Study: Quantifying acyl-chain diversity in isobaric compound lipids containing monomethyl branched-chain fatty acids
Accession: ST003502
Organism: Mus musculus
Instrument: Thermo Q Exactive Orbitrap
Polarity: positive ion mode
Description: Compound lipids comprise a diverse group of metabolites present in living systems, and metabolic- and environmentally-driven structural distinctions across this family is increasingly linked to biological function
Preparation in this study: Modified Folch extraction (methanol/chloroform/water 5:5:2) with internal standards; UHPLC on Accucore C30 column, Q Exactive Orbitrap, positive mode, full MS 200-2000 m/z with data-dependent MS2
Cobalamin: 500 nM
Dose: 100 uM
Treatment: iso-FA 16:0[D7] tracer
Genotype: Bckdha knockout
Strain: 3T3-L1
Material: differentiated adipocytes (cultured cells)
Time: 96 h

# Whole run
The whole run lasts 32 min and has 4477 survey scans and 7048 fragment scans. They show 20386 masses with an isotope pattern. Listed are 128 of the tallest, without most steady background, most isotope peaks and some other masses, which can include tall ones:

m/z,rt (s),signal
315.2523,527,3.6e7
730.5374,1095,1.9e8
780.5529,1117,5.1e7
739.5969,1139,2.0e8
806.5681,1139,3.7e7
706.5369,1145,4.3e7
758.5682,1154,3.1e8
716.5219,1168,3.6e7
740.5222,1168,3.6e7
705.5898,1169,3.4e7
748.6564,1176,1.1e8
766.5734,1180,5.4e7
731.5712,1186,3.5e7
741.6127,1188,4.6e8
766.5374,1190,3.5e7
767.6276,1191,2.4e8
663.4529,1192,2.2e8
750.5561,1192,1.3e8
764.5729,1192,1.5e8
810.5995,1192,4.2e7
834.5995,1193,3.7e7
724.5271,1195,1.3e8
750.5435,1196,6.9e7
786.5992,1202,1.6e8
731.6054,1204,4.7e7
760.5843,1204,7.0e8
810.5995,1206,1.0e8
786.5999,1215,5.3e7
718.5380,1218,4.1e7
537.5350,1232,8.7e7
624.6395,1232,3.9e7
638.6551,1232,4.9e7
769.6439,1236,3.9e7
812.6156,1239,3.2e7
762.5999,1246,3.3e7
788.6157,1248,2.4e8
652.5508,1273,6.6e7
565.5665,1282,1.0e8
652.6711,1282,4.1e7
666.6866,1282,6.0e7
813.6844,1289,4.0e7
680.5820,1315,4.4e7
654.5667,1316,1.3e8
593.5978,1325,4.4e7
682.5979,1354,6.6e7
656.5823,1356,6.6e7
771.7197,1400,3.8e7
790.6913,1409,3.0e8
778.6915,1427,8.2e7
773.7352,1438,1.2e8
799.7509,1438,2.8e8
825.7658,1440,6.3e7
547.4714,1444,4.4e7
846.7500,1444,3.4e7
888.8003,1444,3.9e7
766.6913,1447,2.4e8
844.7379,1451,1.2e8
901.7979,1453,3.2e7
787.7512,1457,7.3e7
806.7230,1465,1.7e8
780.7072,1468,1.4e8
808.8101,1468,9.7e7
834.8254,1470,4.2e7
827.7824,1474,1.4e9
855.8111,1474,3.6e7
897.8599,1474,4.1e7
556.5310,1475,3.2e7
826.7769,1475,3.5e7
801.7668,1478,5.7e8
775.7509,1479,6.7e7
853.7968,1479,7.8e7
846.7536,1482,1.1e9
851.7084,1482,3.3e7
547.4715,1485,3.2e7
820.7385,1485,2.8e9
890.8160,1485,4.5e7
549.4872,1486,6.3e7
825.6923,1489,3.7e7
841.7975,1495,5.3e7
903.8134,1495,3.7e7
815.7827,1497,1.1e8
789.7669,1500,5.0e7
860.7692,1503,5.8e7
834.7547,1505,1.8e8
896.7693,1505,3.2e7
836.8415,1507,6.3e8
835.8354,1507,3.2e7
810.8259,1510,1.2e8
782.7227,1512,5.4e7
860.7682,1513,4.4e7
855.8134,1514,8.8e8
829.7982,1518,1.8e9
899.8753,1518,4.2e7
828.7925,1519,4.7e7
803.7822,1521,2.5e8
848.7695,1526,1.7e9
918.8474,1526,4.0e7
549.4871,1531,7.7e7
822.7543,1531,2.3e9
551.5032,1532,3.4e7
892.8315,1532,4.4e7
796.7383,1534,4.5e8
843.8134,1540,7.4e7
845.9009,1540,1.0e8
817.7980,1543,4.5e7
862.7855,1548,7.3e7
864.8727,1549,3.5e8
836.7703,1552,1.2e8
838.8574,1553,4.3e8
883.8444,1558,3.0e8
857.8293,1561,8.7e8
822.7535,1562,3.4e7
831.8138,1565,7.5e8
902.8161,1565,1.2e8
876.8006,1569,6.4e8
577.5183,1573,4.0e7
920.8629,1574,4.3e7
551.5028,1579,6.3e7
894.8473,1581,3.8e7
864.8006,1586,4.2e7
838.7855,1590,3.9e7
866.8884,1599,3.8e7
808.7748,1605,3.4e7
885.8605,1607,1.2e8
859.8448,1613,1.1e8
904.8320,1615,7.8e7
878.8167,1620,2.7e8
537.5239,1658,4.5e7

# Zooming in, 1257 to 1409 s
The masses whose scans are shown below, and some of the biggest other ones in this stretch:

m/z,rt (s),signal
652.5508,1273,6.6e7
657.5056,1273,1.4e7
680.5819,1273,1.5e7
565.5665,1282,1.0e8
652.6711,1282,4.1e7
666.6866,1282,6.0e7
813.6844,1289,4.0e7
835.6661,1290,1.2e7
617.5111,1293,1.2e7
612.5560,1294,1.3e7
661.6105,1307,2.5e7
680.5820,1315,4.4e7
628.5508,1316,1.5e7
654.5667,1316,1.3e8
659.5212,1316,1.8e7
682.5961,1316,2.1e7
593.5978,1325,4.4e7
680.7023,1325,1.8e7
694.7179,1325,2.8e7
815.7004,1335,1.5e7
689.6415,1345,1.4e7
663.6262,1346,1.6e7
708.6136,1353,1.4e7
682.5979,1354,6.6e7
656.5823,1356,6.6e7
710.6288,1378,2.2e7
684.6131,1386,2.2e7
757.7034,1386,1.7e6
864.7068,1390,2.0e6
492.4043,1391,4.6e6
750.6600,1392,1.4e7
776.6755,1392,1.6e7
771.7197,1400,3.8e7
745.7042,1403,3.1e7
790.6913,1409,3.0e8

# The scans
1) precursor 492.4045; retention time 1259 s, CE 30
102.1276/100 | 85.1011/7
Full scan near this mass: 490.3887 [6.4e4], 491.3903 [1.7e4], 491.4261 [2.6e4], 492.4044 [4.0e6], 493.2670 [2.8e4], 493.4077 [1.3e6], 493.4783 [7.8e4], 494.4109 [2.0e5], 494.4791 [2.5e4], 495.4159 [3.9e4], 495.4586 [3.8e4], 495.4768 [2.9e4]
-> Ion formula probably C30H54NO4+.

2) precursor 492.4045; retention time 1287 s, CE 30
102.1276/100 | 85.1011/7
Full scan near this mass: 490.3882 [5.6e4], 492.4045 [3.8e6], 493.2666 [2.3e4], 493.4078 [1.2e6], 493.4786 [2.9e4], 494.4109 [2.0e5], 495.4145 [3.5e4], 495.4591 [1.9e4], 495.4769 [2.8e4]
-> Ion formula probably C30H54NO4+.

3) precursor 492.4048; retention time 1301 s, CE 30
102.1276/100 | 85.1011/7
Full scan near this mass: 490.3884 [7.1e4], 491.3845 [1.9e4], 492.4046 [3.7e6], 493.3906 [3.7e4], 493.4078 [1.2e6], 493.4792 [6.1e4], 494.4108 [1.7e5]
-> Ion formula probably C30H54NO4+.

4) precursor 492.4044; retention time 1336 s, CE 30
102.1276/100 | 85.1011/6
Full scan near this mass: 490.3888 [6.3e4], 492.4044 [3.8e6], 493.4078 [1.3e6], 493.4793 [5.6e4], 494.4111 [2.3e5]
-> Ion formula probably C30H54NO4+.

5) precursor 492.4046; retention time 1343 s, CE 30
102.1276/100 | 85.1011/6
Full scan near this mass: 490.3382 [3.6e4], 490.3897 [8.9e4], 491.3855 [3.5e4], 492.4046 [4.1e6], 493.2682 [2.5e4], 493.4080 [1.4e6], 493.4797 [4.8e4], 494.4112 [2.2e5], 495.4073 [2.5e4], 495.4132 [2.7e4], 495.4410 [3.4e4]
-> Ion formula probably C30H54NO4+.

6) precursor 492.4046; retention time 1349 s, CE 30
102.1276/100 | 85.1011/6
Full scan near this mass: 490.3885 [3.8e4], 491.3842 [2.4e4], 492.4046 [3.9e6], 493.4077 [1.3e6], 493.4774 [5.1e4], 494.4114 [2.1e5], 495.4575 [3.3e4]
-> Ion formula probably C30H54NO4+.

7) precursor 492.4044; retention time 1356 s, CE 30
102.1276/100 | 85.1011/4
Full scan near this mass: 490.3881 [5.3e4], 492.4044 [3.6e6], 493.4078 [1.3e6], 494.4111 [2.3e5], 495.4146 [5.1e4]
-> Ion formula probably C30H54NO4+.

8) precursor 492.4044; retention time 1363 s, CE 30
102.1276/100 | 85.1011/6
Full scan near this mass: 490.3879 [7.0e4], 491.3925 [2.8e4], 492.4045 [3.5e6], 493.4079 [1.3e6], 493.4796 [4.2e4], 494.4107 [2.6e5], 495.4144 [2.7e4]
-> Ion formula probably C30H54NO4+.

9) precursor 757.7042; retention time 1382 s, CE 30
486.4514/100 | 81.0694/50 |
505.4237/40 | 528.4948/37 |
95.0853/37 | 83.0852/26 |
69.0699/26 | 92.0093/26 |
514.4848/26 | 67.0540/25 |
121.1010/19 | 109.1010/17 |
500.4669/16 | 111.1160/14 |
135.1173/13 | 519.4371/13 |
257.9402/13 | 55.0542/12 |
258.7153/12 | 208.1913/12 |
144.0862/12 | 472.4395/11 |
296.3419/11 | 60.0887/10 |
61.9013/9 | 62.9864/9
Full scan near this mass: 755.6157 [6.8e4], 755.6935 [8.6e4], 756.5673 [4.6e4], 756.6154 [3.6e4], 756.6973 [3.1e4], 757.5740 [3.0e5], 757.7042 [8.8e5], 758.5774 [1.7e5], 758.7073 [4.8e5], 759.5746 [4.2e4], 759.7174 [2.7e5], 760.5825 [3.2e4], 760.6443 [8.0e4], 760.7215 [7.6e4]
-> Small ions: 95.0853 C7H11+, 83.0852 C6H11+, 81.0694 C6H9+, 69.0699 C5H9+, 67.0540 C5H7+.

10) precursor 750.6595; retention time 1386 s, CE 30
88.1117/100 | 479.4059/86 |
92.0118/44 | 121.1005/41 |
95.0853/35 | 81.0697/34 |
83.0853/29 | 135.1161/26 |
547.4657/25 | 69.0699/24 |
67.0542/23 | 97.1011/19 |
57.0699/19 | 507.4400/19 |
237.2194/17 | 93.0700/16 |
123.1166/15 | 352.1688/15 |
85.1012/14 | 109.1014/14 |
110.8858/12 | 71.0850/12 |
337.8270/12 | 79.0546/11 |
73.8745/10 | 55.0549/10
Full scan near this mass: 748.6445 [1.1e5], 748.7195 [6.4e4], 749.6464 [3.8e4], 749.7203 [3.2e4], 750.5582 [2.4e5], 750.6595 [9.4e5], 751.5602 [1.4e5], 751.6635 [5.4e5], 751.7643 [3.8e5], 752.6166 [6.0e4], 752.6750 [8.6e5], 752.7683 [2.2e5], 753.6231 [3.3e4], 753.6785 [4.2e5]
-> Composition C46H88NO6+; not identified further. Class: Glycerolipids.

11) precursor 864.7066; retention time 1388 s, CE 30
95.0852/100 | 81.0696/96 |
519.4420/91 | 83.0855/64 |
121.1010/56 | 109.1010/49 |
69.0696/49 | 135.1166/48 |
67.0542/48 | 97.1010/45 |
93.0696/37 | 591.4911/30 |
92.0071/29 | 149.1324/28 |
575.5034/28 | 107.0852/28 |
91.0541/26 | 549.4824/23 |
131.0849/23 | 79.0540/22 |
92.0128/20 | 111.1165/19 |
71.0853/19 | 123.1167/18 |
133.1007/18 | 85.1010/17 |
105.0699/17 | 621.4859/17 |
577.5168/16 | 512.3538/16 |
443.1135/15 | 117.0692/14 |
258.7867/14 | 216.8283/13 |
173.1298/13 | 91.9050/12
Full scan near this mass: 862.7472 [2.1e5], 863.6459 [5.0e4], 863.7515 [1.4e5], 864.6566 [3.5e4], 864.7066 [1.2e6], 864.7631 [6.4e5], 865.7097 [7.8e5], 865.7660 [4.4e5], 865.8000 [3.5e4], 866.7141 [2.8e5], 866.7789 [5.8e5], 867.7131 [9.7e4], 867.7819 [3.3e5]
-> Fragments: 95.0852 C7H11+, 81.0696 C6H9+. Composition C55H94NO6+; not identified further. Class: Glycerolipids.

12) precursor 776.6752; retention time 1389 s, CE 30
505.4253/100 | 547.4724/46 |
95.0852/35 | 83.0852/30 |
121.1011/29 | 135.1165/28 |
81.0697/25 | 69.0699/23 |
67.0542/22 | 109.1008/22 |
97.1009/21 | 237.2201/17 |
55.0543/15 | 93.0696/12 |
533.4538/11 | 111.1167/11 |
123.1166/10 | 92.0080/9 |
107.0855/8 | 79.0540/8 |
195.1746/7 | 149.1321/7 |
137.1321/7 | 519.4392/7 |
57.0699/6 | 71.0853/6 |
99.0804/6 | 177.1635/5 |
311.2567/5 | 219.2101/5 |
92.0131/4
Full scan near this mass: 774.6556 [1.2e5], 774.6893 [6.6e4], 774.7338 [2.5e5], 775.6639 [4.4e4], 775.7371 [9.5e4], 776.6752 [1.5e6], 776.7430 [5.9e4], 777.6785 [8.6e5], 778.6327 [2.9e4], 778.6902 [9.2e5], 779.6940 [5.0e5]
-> [M+NH4]+ of TG 45:3, C48H86O6 (rule-based lipid annotation).

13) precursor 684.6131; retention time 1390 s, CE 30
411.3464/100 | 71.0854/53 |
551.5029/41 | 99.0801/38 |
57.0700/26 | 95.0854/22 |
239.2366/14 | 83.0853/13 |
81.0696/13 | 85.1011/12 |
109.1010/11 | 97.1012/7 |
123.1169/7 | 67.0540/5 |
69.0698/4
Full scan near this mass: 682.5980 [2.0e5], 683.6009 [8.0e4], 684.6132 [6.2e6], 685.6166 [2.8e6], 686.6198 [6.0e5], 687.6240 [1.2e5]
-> Assigned product ions: 411.3464 C25H47O4+, 71.0854 C5H11+. [M+NH4]+ of TG 38:0, C41H78O6 (rule-based lipid annotation). Sum composition; the individual chains are not resolved.

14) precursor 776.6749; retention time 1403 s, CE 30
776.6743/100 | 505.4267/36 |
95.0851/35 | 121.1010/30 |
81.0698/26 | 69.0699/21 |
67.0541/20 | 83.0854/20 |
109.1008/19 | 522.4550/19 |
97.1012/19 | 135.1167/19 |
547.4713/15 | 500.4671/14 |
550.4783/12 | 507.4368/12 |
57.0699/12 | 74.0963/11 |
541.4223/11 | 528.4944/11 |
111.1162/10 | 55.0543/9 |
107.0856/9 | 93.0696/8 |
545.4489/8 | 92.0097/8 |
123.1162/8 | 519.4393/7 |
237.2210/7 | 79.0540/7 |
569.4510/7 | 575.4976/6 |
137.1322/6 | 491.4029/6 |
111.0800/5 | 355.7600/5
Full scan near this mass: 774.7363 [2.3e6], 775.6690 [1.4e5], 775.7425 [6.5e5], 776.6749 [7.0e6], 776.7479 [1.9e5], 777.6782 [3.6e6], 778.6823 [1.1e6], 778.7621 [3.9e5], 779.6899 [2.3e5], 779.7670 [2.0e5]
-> Fragments: 121.1010 C9H13+, 95.0851 C7H11+, 83.0854 C6H11+, 81.0698 C6H9+, 69.0699 C5H9+, 67.0541 C5H7+. Composition C48H90NO6+; not identified further. Class: Glycerolipids.

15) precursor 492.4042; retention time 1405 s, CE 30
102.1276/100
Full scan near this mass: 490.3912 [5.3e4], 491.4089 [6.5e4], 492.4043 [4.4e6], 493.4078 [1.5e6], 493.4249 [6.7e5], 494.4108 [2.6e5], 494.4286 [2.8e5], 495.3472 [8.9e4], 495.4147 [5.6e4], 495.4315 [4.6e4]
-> Ion formula probably C30H54NO4+.

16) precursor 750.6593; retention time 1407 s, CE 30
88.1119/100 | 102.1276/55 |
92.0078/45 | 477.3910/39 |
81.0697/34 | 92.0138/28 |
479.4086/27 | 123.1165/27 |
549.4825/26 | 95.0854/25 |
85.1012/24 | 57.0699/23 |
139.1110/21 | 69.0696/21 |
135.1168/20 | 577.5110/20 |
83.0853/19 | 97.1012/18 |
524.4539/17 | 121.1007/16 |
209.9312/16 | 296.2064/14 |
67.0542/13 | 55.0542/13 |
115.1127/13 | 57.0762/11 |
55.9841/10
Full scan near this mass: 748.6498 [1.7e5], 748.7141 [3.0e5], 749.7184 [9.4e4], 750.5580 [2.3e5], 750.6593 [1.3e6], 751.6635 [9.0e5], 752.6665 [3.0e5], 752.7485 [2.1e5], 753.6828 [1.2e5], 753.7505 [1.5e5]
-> Assigned ions: 479.4086 C30H55O4+, 477.3910 C30H53O4+, 81.0697 C6H9+. Ion formula probably C46H88NO6+. Class: Glycerolipids.

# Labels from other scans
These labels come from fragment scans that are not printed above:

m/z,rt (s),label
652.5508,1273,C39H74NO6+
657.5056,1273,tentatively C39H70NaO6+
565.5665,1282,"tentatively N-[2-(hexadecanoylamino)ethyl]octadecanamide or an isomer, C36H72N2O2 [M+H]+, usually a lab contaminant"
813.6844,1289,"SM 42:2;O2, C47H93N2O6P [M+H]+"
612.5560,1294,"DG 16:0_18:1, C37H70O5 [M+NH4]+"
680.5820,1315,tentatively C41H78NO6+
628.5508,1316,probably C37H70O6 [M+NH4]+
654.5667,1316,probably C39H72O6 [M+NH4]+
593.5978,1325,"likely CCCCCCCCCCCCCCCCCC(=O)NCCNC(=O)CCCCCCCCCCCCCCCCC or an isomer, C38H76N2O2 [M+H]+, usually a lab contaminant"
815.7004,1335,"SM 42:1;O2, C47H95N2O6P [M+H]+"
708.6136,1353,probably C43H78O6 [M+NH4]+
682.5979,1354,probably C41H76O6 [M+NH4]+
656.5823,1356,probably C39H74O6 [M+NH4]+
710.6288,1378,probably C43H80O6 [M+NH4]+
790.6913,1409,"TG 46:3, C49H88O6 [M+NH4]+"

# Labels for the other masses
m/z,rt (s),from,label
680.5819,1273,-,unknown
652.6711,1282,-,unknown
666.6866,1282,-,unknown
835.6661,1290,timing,probably [M+Na]+ of the molecule that gives 813.6844 (SM 42:2;O2)
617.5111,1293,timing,probably [M+Na]+ of the molecule that gives 612.5560 (DG 16:0_18:1)
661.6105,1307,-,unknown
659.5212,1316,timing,probably [M+Na]+ of the molecule that gives 654.5667 (C39H72O6)
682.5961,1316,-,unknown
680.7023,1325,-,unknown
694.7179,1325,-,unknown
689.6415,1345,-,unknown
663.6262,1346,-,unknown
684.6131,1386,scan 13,"TG 38:0, C41H78O6 [M+NH4]+"
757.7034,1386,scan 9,unknown
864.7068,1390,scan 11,C55H94NO6+
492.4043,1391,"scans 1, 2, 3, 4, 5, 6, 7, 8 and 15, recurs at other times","tentatively C30H54NO4+ (perhaps background, or a peak's tail)"
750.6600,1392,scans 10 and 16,C46H88NO6+
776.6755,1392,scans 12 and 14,"TG 45:3, C48H86O6 [M+NH4]+"
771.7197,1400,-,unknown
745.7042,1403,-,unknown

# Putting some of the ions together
- At 1289 s, 2 masses probably come from one molecule, SM 42:2;O2 (C47H93N2O6P): 813.6844 [M+H]+ and 835.6661 [M+Na]+.
- At 1294 s, 2 masses probably come from one molecule, DG 16:0_18:1 (C37H70O5): 612.5560 [M+NH4]+ and 617.5111 [M+Na]+.
- At 1316 s, 2 masses probably come from one molecule, C39H72O6: 654.5667 [M+NH4]+ and 659.5212 [M+Na]+.